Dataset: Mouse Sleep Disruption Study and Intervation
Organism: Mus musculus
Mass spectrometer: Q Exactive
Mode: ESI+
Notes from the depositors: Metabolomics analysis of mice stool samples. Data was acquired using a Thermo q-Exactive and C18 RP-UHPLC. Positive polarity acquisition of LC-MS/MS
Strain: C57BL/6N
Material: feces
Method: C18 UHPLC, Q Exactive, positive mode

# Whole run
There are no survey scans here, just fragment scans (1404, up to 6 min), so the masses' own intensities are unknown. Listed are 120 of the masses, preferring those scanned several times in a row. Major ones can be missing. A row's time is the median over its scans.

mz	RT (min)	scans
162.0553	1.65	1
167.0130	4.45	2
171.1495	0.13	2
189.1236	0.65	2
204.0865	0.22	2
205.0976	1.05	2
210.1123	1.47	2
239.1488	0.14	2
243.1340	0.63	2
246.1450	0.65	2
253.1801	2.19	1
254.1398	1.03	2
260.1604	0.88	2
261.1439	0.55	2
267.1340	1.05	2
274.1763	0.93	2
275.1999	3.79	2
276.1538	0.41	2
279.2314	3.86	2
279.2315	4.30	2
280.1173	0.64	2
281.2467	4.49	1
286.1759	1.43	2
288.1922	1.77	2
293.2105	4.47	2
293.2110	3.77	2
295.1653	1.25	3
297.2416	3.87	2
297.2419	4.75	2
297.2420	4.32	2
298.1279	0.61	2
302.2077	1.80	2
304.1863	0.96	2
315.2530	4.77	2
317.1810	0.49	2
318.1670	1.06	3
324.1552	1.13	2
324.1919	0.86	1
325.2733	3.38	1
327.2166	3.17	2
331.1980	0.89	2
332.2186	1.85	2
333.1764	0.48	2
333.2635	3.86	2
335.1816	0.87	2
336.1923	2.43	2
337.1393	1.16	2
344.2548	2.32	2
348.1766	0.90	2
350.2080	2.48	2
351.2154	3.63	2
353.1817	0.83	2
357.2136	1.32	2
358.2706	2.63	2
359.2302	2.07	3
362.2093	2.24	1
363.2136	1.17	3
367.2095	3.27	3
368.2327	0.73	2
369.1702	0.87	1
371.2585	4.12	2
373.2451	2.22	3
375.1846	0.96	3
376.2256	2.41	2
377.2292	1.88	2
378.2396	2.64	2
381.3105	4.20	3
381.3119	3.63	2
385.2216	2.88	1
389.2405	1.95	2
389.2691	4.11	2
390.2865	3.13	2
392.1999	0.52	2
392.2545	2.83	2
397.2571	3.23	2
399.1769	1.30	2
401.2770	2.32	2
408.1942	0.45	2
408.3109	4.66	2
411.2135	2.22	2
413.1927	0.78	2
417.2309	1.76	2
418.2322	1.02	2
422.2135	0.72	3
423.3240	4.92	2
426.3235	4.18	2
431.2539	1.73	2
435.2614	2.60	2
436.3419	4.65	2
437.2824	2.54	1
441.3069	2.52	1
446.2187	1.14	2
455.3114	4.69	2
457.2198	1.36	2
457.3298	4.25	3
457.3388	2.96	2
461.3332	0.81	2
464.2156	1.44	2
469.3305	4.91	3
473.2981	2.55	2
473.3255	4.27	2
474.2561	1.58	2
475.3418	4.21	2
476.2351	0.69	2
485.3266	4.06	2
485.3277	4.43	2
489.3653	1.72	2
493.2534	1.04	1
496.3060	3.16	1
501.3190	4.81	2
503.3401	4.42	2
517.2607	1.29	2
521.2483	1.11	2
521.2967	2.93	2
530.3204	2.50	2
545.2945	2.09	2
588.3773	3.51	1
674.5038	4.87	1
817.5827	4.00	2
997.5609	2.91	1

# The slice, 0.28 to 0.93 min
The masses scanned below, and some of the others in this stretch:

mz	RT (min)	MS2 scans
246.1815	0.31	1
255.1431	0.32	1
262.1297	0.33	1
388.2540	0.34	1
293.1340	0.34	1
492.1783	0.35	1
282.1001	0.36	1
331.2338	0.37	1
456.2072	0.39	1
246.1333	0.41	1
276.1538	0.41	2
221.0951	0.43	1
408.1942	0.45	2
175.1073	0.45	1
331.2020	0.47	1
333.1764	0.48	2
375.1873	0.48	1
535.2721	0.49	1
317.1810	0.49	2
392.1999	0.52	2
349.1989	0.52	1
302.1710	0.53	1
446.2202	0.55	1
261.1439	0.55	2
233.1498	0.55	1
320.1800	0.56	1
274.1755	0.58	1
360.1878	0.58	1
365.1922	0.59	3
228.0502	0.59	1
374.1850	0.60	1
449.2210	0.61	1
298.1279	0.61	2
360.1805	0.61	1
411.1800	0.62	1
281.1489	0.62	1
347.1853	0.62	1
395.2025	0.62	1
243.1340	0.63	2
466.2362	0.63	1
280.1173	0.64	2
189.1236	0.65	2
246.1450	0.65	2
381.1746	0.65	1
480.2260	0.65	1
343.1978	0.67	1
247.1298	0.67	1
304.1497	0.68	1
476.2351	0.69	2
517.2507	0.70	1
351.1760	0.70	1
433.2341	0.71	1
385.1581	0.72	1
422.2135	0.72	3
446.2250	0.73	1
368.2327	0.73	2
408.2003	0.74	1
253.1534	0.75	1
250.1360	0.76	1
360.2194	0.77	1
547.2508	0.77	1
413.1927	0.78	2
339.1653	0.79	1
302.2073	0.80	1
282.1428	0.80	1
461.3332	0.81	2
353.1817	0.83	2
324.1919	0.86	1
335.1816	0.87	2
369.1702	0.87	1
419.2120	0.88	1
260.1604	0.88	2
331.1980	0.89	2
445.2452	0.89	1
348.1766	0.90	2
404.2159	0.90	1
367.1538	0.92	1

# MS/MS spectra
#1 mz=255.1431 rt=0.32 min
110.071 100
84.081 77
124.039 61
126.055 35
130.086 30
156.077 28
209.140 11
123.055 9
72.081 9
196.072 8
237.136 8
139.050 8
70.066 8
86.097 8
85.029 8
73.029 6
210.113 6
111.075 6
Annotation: Small ions: 86.097 C5H12N+, 85.029 C4H5O2+, 84.081 C5H10N+, 73.029 C3H5O2+, 72.081 C4H10N+, 70.066 C4H8N+. Commonly read as 84.081 (lysine or pipecolate immonium), though other structures fit.

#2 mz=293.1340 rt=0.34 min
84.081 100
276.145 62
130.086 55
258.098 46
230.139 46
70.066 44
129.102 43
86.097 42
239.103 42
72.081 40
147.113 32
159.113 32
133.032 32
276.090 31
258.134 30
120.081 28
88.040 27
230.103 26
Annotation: Precursor loses H2O + NH3 to 258.098, 3 H2O to 239.103. Small ions: 147.113 C6H15N2O2+, 88.040 C3H6NO2+, 86.097 C5H12N+, 84.081 C5H10N+, 72.081 C4H10N+, 70.066 C4H8N+. Commonly read as 86.097 (leucine or isoleucine immonium), 84.081 (lysine or pipecolate immonium), 70.066 (proline immonium), though other structures fit.

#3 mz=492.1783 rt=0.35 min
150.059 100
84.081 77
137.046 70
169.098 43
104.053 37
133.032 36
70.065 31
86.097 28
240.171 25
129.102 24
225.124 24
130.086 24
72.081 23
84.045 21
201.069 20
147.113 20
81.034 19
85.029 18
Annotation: Small ions: 147.113 C6H15N2O2+, 86.097 C5H12N+, 85.029 C4H5O2+, 84.081 C5H10N+, 84.045 C4H6NO+, 81.034 C5H5O+, 72.081 C4H10N+, 70.065 C4H8N+. Commonly read as 86.097 (leucine or isoleucine immonium), 84.081 (lysine or pipecolate immonium), 84.045 (glutamate or glutamine fragment), though other structures fit.

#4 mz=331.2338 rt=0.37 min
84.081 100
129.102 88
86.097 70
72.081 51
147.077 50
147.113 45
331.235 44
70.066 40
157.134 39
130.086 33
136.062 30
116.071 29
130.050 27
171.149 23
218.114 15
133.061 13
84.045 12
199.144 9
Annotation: Tentatively isoleucylalanyllysine, CCC(C)C(N)C(=O)NC(C)C(=O)NC(CCCCN)C(=O)O or a related isomer (C15H30N4O4, [M+H]+).
Chance of each structure for C15H30N4O4 [M+H]+:
0.17 isoleucylalanyllysine, CCC(C)C(N)C(=O)NC(C)C(=O)NC(CCCCN)C(=O)O
0.83 not listed
Assigned peaks:
70.066 C4H8N+
72.081 C4H10N+
84.045 C4H6NO+
84.081 C5H10N+
86.097 C5H12N+
116.071 C5H10NO2+
130.050 C5H8NO3+
130.086 C6H12NO2+
133.061 C4H9N2O3+
147.077 C5H11N2O3+
147.113 C6H15N2O2+
157.134 C8H17N2O+
171.149 C9H19N2O+
199.144 C10H19N2O2+
218.114 C8H16N3O4+
331.235 C15H31N4O4+ precursor

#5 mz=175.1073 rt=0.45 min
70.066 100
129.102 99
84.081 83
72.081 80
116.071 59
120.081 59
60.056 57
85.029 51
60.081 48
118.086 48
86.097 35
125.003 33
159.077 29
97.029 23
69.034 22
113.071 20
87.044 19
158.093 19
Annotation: Likely formula C7H14N2O3 ([M+H]+, ion C7H15N2O3+).
Chance of each structure for C7H14N2O3 [M+H]+:
0.18 Gly-Val, CC(C)C(NC(=O)CN)C(=O)O
0.04 N-Alpha-Acetyl-Ornithine, CC(=O)NC(CCCN)C(=O)O
0.78 not listed
Assigned peaks:
60.081 C3H10N+
69.034 C4H5O+
70.066 C4H8N+
72.081 C4H10N+
84.081 C5H10N+ loss of C2H5NO3
85.029 C4H5O2+ loss of C3H10N2O
86.097 C5H12N+ loss of C2H3NO3
87.044 C4H7O2+ loss of C3H8N2O
97.029 C5H5O2+
113.071 C5H9N2O+ loss of C2H6O2
116.071 C5H10NO2+ loss of C2H5NO
118.086 C5H12NO2+ loss of C2H3NO
159.077 C6H11N2O3+ loss of CH4

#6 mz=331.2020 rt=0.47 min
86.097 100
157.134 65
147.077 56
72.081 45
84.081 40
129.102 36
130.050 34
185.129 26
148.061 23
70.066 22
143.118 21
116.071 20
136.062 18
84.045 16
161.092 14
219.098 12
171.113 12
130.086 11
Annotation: Candidate ion formulas, none certain: C19H27N2O3+, score 0.44. Small ions: 161.092 C6H13N2O3+, 147.077 C5H11N2O3+, 130.050 C5H8NO3+, 116.071 C5H10NO2+, 86.097 C5H12N+, 84.081 C5H10N+, 84.045 C4H6NO+, 72.081 C4H10N+, 70.066 C4H8N+. Commonly read as 86.097 (leucine or isoleucine immonium), 84.081 (lysine or pipecolate immonium), 84.045 (glutamate or glutamine fragment), though other structures fit.

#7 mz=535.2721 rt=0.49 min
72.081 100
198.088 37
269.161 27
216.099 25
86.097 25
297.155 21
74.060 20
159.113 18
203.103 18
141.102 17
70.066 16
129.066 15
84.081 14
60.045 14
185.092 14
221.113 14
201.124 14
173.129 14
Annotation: Likely formula C21H38N6O10 ([M+H]+, ion C21H39N6O10+).
Chance of each structure for C21H38N6O10 [M+H]+:
0.12 CC(C)C(N)C(=O)NC(C(=O)NC(CC(N)=O)C(=O)NC(C(=O)NC(C(=O)O)C(C)O)C(C)O)C(C)O
0.04 CC(N)C(=O)NCC(=O)NC(CO)C(=O)NC(C(=O)NC(C(=O)NC(C(=O)O)C(C)O)C(C)O)C(C)C (in silico)
0.84 not listed
Assigned peaks:
60.045 C2H6NO+
70.066 C4H8N+
72.081 C4H10N+
74.060 C3H8NO+
84.081 C5H10N+
86.097 C5H12N+
129.066 C5H9N2O2+
141.102 C7H13N2O+
159.113 C7H15N2O2+
173.129 C8H17N2O2+
185.092 C8H13N2O3+
198.088 C8H12N3O3+
201.124 C9H17N2O3+
203.103 C8H15N2O4+
216.099 C8H14N3O4+
221.113 C8H17N2O5+

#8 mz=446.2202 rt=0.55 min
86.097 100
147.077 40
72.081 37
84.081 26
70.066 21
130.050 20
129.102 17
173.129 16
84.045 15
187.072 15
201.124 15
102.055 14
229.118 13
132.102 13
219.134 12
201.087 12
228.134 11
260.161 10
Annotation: Small ions: 147.077 C5H11N2O3+, 130.050 C5H8NO3+, 102.055 C4H8NO2+, 86.097 C5H12N+, 84.081 C5H10N+, 84.045 C4H6NO+, 72.081 C4H10N+, 70.066 C4H8N+. Commonly read as 86.097 (leucine or isoleucine immonium), 84.081 (lysine or pipecolate immonium), 84.045 (glutamate or glutamine fragment), though other structures fit.

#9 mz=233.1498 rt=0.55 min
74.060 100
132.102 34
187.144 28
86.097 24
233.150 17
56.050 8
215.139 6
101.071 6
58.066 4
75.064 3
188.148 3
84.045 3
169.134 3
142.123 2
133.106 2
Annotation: Likely formula C10H20N2O4 ([M+H]+, ion C10H21N2O4+).
Assigned peaks:
56.050 C3H6N+
74.060 C3H8NO+
86.097 C5H12N+
101.071 C4H9N2O+
132.102 C6H14NO2+
187.144 C9H19N2O2+ loss of CH2O2
215.139 C10H19N2O3+ loss of H2O
233.150 C10H21N2O4+ precursor

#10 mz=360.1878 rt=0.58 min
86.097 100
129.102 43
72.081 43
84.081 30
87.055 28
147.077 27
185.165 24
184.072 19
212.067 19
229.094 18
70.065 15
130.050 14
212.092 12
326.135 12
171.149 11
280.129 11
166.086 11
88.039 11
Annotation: Tentatively Asn-Asn-Ile, CCC(C)C(NC(=O)C(CC(N)=O)NC(=O)C(N)CC(N)=O)C(=O)O or a related isomer (C14H25N5O6, [M+H]+).
Chance of each structure for C14H25N5O6 [M+H]+:
0.21 Asn-Asn-Ile, CCC(C)C(NC(=O)C(CC(N)=O)NC(=O)C(N)CC(N)=O)C(=O)O
0.06 Asn-Asn-Leu, CC(C)CC(NC(=O)C(CC(N)=O)NC(=O)C(N)CC(N)=O)C(=O)O
0.73 not listed
Assigned peaks:
70.065 C4H8N+
72.081 C4H10N+
84.081 C5H10N+
86.097 C5H12N+
87.055 C3H7N2O+
88.039 C3H6NO2+
130.050 C5H8NO3+
147.077 C5H11N2O3+
166.086 C9H12NO2+
171.149 C9H19N2O+
184.072 C7H10N3O3+
185.165 C10H21N2O+
212.067 C8H10N3O4+
212.092 C10H14NO4+
229.094 C8H13N4O4+
280.129 C13H18N3O4+

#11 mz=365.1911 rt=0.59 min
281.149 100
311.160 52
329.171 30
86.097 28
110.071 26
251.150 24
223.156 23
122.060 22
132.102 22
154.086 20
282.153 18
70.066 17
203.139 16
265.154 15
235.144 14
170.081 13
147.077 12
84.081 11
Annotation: Tentative composition C15H29N2O8+.
Assigned peaks:
70.066 C4H8N+
84.081 C5H10N+
86.097 C5H12N+
122.060 C7H8NO+
132.102 C6H14NO2+
147.077 C5H11N2O3+
154.086 C8H12NO2+
170.081 C8H12NO3+
203.139 C9H19N2O3+
223.156 C13H21NO2+•
235.144 C13H19N2O2+
251.150 C11H23O6+
265.154 C14H21N2O3+
281.149 C14H21N2O4+
311.160 C15H23N2O5+ loss of 3 H2O
329.171 C15H25N2O6+ loss of 2 H2O

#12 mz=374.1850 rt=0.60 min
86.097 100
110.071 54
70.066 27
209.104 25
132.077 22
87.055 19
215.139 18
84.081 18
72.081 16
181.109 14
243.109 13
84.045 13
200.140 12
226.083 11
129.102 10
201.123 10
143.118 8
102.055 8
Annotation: Small ions: 102.055 C4H8NO2+, 87.055 C3H7N2O+, 86.097 C5H12N+, 84.081 C5H10N+, 84.045 C4H6NO+, 72.081 C4H10N+, 70.066 C4H8N+. Commonly read as 86.097 (leucine or isoleucine immonium), 84.081 (lysine or pipecolate immonium), 70.066 (proline immonium), though other structures fit.

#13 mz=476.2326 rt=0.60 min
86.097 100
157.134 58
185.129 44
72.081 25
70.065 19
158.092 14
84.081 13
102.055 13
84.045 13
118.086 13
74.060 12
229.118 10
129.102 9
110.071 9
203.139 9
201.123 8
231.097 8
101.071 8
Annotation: Small ions: 158.092 C6H12N3O2+, 118.086 C5H12NO2+, 102.055 C4H8NO2+, 101.071 C4H9N2O+, 86.097 C5H12N+, 84.081 C5H10N+, 84.045 C4H6NO+, 74.060 C3H8NO+, 72.081 C4H10N+, 70.065 C4H8N+. Commonly read as 86.097 (leucine or isoleucine immonium), 70.065 (proline immonium), though other structures fit.

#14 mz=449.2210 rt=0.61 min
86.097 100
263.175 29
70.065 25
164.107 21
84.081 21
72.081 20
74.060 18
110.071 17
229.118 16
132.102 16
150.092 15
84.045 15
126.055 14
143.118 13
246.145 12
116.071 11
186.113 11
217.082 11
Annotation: Small ions: 116.071 C5H10NO2+, 86.097 C5H12N+, 84.081 C5H10N+, 84.045 C4H6NO+, 74.060 C3H8NO+, 72.081 C4H10N+, 70.065 C4H8N+. Commonly read as 86.097 (leucine or isoleucine immonium), 84.081 (lysine or pipecolate immonium), 70.065 (proline immonium), though other structures fit.

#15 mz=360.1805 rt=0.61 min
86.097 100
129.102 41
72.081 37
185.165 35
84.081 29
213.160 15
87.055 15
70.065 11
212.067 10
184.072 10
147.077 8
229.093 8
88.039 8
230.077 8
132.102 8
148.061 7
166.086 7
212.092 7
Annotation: Ion formula C20H26NO5+; adduct and structure open. Class: Benzene and substituted derivatives. This scan alone may not settle the call.
Assigned peaks:
166.086 C9H12NO2+
212.067 C10H12O5+•
212.092 C10H14NO4+

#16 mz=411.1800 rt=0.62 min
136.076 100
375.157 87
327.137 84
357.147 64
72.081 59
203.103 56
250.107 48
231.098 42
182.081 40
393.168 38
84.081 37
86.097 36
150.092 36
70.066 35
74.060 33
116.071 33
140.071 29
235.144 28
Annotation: Candidate ion formulas, none certain: C16H31N2O8S+, score 0.15. Small ions: 140.071 C7H10NO2+, 116.071 C5H10NO2+, 86.097 C5H12N+, 84.081 C5H10N+, 74.060 C3H8NO+, 72.081 C4H10N+, 70.066 C4H8N+. Commonly read as 86.097 (leucine or isoleucine immonium), 84.081 (lysine or pipecolate immonium), 70.066 (proline immonium), though other structures fit.

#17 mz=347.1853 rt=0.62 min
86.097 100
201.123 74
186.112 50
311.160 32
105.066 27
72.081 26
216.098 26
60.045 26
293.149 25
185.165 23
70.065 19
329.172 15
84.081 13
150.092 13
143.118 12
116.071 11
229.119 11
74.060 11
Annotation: Small ions: 116.071 C5H10NO2+, 105.066 C3H9N2O2+, 86.097 C5H12N+, 84.081 C5H10N+, 74.060 C3H8NO+, 72.081 C4H10N+, 70.065 C4H8N+, 60.045 C2H6NO+. Commonly read as 86.097 (leucine or isoleucine immonium), 70.065 (proline immonium), though other structures fit.

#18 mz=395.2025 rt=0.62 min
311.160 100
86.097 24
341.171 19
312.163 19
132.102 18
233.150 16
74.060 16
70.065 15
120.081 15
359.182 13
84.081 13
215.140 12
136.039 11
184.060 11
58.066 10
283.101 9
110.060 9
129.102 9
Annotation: Likely formula C16H30N2O9 ([M+H]+, ion C16H31N2O9+).
Assigned peaks:
58.066 C3H8N+
70.065 C4H8N+
74.060 C3H8NO+
84.081 C5H10N+
86.097 C5H12N+
110.060 C6H8NO+
132.102 C6H14NO2+
136.039 C7H6NO2+
184.060 C8H10NO4+
215.140 C10H19N2O3+
233.150 C10H21N2O4+
283.101 C10H19O9+
311.160 C15H23N2O5+
341.171 C16H25N2O6+ loss of 3 H2O
359.182 C16H27N2O7+ loss of 2 H2O

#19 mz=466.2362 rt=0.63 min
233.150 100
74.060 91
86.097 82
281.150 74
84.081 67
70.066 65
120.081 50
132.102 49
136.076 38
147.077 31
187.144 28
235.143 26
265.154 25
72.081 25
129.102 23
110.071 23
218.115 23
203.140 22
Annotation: Candidate ion formulas, none certain: C23H36N3O5S+, score 0.09. Small ions: 147.077 C5H11N2O3+, 86.097 C5H12N+, 84.081 C5H10N+, 74.060 C3H8NO+, 72.081 C4H10N+, 70.066 C4H8N+. Commonly read as 86.097 (leucine or isoleucine immonium), 84.081 (lysine or pipecolate immonium), 70.066 (proline immonium), though other structures fit.

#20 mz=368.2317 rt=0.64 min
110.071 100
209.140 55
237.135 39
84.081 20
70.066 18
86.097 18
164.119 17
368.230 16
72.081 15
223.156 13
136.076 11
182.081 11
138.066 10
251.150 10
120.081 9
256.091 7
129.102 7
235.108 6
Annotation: Likely formula C17H29N5O4 ([M+H]+, ion C17H30N5O4+).
Chance of each structure for C17H29N5O4 [M+H]+:
0.17 CCC(C)C(NC(=O)C(NC(=O)C(N)Cc1cnc[nH]1)C(C)C)C(=O)O
0.06 CC(C)CC(NC(=O)C(NC(=O)C(N)Cc1cnc[nH]1)C(C)C)C(=O)O
0.77 not listed
Assigned peaks:
70.066 C4H8N+
72.081 C4H10N+
84.081 C5H10N+
86.097 C5H12N+
110.071 C5H8N3+
136.076 C8H10NO+
138.066 C6H8N3O+
164.119 C9H14N3+
182.081 C9H12NO3+
209.140 C10H17N4O+
223.156 C11H19N4O+
235.108 C12H15N2O3+
237.135 C11H17N4O2+
251.150 C12H19N4O2+
368.230 C17H30N5O4+ precursor

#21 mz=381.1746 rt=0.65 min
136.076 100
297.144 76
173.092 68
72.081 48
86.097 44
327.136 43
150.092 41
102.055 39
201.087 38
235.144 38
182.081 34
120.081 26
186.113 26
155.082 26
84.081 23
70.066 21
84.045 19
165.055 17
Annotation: Small ions: 173.092 C7H13N2O3+, 102.055 C4H8NO2+, 86.097 C5H12N+, 84.081 C5H10N+, 84.045 C4H6NO+, 72.081 C4H10N+, 70.066 C4H8N+. Commonly read as 86.097 (leucine or isoleucine immonium), 84.081 (lysine or pipecolate immonium), 84.045 (glutamate or glutamine fragment), though other structures fit.

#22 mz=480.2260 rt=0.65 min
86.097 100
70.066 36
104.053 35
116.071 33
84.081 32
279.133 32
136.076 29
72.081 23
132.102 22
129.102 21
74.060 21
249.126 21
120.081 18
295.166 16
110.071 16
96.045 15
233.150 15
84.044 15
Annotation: Small ions: 116.071 C5H10NO2+, 110.071 C5H8N3+, 86.097 C5H12N+, 84.081 C5H10N+, 84.044 C4H6NO+, 74.060 C3H8NO+, 72.081 C4H10N+, 70.066 C4H8N+. Commonly read as 110.071 (histidine immonium), 86.097 (leucine or isoleucine immonium), 84.081 (lysine or pipecolate immonium), though other structures fit.

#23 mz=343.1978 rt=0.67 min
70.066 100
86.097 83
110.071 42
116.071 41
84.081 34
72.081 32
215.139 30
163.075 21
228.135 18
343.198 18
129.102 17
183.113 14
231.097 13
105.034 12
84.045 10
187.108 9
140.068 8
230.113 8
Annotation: Tentatively Leu-Asn-Pro, CC(C)CC(N)C(=O)NC(CC(N)=O)C(=O)N1CCCC1C(=O)O or a related isomer (C15H26N4O5, [M+H]+).
Chance of each structure for C15H26N4O5 [M+H]+:
0.38 Leu-Asn-Pro, CC(C)CC(N)C(=O)NC(CC(N)=O)C(=O)N1CCCC1C(=O)O
0.07 Ile-Asn-Pro, CCC(C)C(N)C(=O)NC(CC(N)=O)C(=O)N1CCCC1C(=O)O
0.55 not listed
Assigned peaks:
70.066 C4H8N+
72.081 C4H10N+
84.045 C4H6NO+
84.081 C5H10N+
86.097 C5H12N+
105.034 C7H5O+
110.071 C5H8N3+
116.071 C5H10NO2+
163.075 C10H11O2+
183.113 C9H15N2O2+
187.108 C8H15N2O3+
215.139 C10H19N2O3+
228.135 C10H18N3O3+
230.113 C9H16N3O4+
231.097 C9H15N2O5+
343.198 C15H27N4O5+ precursor

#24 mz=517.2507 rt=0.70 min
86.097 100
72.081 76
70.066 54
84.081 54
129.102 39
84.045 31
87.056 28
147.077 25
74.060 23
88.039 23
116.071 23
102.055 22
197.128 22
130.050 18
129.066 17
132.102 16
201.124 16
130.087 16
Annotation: Small ions: 147.077 C5H11N2O3+, 130.087 C6H12NO2+, 130.050 C5H8NO3+, 116.071 C5H10NO2+, 102.055 C4H8NO2+, 88.039 C3H6NO2+, 87.056 C3H7N2O+, 86.097 C5H12N+, 84.081 C5H10N+, 84.045 C4H6NO+, 74.060 C3H8NO+, 72.081 C4H10N+, 70.066 C4H8N+. Commonly read as 86.097 (leucine or isoleucine immonium), 84.081 (lysine or pipecolate immonium), 84.045 (glutamate or glutamine fragment), though other structures fit.

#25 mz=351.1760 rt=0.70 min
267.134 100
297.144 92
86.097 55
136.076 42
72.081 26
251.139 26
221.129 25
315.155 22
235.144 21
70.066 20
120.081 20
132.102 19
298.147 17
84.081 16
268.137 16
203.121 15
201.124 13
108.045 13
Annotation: Likely formula C14H26N2O8 ([M+H]+, ion C14H27N2O8+).
Chance of each structure for C14H26N2O8 [M+H]+:
0.10 CC(C)CC(NC(=O)CNCC(=O)C(O)C(O)C(O)CO)C(=O)O (in silico)
0.03 CCC(C)C(NC(=O)CNCC(=O)C(O)C(O)C(O)CO)C(=O)O (in silico)
0.87 not listed
Assigned peaks:
70.066 C4H8N+
72.081 C4H10N+
84.081 C5H10N+
86.097 C5H12N+
108.045 C6H6NO+
132.102 C6H14NO2+
136.076 C8H10NO+
201.124 C9H17N2O3+
221.129 C12H17N2O2+
235.144 C13H19N2O2+
251.139 C13H19N2O3+
267.134 C13H19N2O4+
297.144 C14H21N2O5+ loss of 3 H2O
315.155 C14H23N2O6+ loss of 2 H2O

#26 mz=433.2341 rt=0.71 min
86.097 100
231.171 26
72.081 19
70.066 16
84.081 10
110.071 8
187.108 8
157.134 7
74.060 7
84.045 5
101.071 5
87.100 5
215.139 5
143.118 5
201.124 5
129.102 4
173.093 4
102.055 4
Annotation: Candidate ion formulas, none certain: C23H33N2O6+, score 0.30. Small ions: 101.071 C4H9N2O+, 86.097 C5H12N+, 84.081 C5H10N+, 84.045 C4H6NO+, 74.060 C3H8NO+, 72.081 C4H10N+, 70.066 C4H8N+. Commonly read as 86.097 (leucine or isoleucine immonium), 70.066 (proline immonium), though other structures fit.

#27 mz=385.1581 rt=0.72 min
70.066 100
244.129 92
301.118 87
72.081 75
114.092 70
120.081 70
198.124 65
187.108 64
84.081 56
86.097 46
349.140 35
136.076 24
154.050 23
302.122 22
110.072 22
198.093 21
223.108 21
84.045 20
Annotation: Small ions: 86.097 C5H12N+, 84.081 C5H10N+, 84.045 C4H6NO+, 72.081 C4H10N+, 70.066 C4H8N+. Commonly read as 86.097 (leucine or isoleucine immonium), 84.081 (lysine or pipecolate immonium), 84.045 (glutamate or glutamine fragment), though other structures fit.

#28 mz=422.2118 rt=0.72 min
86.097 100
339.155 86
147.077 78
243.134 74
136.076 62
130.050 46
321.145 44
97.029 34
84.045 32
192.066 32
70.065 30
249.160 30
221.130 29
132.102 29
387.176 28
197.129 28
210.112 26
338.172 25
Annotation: Candidate ion formulas, none certain: C17H32N3O9+, score 0.27. Precursor loses H2O + NH3 to 387.176. Small ions: 147.077 C5H11N2O3+, 130.050 C5H8NO3+, 86.097 C5H12N+, 84.045 C4H6NO+, 70.065 C4H8N+. Commonly read as 86.097 (leucine or isoleucine immonium), 84.045 (glutamate or glutamine fragment), 70.065 (proline immonium), though other structures fit.

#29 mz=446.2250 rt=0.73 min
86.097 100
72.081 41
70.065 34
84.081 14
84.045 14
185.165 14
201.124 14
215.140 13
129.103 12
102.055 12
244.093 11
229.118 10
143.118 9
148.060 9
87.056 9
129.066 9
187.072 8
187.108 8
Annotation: Tentative composition C18H32N5O8+. This ion alone may not settle the call.
Assigned peaks:
70.065 C4H8N+
72.081 C4H10N+
84.045 C4H6NO+
84.081 C5H10N+
86.097 C5H12N+
87.056 C3H7N2O+
102.055 C4H8NO2+
129.066 C5H9N2O2+
143.118 C7H15N2O+
148.060 C5H10NO4+
185.165 C10H21N2O+
187.072 C7H11N2O4+
187.108 C8H15N2O3+
201.124 C9H17N2O3+
215.140 C10H19N2O3+
229.118 C10H17N2O4+
244.093 C9H14N3O5+

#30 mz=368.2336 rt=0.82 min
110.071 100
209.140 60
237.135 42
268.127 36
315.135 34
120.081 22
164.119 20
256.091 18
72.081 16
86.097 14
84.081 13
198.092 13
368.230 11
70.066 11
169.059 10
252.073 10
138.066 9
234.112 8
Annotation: Small ions: 138.066 C6H8N3O+, 86.097 C5H12N+, 84.081 C5H10N+, 72.081 C4H10N+, 70.066 C4H8N+.

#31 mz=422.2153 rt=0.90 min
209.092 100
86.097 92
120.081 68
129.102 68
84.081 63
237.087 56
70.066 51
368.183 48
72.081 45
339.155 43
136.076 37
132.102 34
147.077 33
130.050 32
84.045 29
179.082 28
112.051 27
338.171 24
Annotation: Precursor loses 3 H2O to 368.183. Small ions: 147.077 C5H11N2O3+, 132.102 C6H14NO2+, 130.050 C5H8NO3+, 86.097 C5H12N+, 84.081 C5H10N+, 84.045 C4H6NO+, 72.081 C4H10N+, 70.066 C4H8N+. Commonly read as 86.097 (leucine or isoleucine immonium), 84.081 (lysine or pipecolate immonium), 84.045 (glutamate or glutamine fragment), though other structures fit.

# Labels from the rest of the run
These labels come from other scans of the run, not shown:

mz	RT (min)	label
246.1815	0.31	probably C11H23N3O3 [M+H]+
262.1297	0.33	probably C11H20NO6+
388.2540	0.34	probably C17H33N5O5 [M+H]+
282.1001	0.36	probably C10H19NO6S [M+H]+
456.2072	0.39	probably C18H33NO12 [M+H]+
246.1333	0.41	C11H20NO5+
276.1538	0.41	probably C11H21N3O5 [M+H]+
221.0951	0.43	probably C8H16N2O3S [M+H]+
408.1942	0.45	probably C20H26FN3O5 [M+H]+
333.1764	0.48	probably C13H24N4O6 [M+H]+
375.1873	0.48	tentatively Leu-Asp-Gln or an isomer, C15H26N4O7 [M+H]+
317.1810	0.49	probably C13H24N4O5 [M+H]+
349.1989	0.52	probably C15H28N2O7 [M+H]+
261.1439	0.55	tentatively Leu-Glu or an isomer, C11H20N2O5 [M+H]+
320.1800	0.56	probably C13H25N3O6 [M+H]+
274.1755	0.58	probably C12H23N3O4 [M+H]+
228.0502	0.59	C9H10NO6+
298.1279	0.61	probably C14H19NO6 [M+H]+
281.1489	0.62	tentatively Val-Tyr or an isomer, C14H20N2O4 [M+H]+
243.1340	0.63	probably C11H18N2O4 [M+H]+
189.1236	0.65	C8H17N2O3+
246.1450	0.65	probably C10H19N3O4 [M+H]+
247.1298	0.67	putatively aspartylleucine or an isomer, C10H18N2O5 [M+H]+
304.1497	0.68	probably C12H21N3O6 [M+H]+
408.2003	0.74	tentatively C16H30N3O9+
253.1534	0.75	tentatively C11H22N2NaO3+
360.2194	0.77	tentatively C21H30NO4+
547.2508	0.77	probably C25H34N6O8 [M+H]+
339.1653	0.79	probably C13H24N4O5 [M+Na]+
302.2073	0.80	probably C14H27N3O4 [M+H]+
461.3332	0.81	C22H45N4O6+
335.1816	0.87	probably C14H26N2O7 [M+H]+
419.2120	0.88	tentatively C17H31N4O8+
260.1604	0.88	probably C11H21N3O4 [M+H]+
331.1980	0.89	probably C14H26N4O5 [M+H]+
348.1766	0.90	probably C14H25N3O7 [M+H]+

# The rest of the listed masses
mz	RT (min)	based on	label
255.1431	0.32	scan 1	unlabelled
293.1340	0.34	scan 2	unlabelled
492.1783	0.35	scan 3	unlabelled
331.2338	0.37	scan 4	tentatively isoleucylalanyllysine or an isomer, C15H30N4O4 [M+H]+
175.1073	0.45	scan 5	probably C7H14N2O3 [M+H]+
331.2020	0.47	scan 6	unlabelled
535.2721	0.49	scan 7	probably C21H38N6O10 [M+H]+
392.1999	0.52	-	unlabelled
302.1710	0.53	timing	probably [M+H-H2O]+ of the molecule that gives 320.1800 (C13H25N3O6)
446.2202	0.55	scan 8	unlabelled
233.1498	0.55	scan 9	probably C10H20N2O4 [M+H]+
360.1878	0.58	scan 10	tentatively Asn-Asn-Ile or an isomer, C14H25N5O6 [M+H]+
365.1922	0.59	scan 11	tentatively C15H29N2O8+
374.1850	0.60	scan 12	unlabelled
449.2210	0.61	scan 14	unlabelled
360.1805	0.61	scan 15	probably C20H26NO5+
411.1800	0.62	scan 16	unlabelled
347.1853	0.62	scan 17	unlabelled
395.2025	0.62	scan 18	probably C16H30N2O9 [M+H]+
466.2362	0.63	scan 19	unlabelled
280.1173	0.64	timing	probably [M+H-H2O]+ of the molecule that gives 298.1279 (C14H19NO6)
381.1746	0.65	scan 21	unlabelled
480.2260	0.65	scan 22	unlabelled
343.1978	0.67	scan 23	tentatively Leu-Asn-Pro or an isomer, C15H26N4O5 [M+H]+
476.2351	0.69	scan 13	unlabelled
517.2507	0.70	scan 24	unlabelled
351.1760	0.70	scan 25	probably C14H26N2O8 [M+H]+
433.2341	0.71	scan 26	unlabelled
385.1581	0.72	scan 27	unlabelled
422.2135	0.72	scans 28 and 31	unlabelled
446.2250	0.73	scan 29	tentatively C18H32N5O8+
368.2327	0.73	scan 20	probably C17H29N5O4 [M+H]+
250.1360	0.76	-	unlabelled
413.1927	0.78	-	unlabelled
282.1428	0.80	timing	probably [M+Na]+ of the molecule that gives 260.1604 (C11H21N3O4)
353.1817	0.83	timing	probably [M+Na]+ of the molecule that gives 331.1980 (C14H26N4O5)
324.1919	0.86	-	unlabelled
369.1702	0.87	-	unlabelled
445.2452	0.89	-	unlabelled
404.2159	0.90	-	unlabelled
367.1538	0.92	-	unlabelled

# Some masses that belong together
- At 0.56 min, 2 masses probably come from one molecule, C13H25N3O6: 320.1800 [M+H]+ and 302.1710 [M+H-H2O]+.
- At 0.61 min, 2 masses probably come from one molecule, C14H19NO6: 298.1279 [M+H]+ and 280.1173 [M+H-H2O]+.
- At 0.88 min, 2 masses probably come from one molecule, C11H21N3O4: 260.1604 [M+H]+ and 282.1428 [M+Na]+.
- At 0.89 min, 2 masses probably come from one molecule, C14H26N4O5: 331.1980 [M+H]+ and 353.1817 [M+Na]+.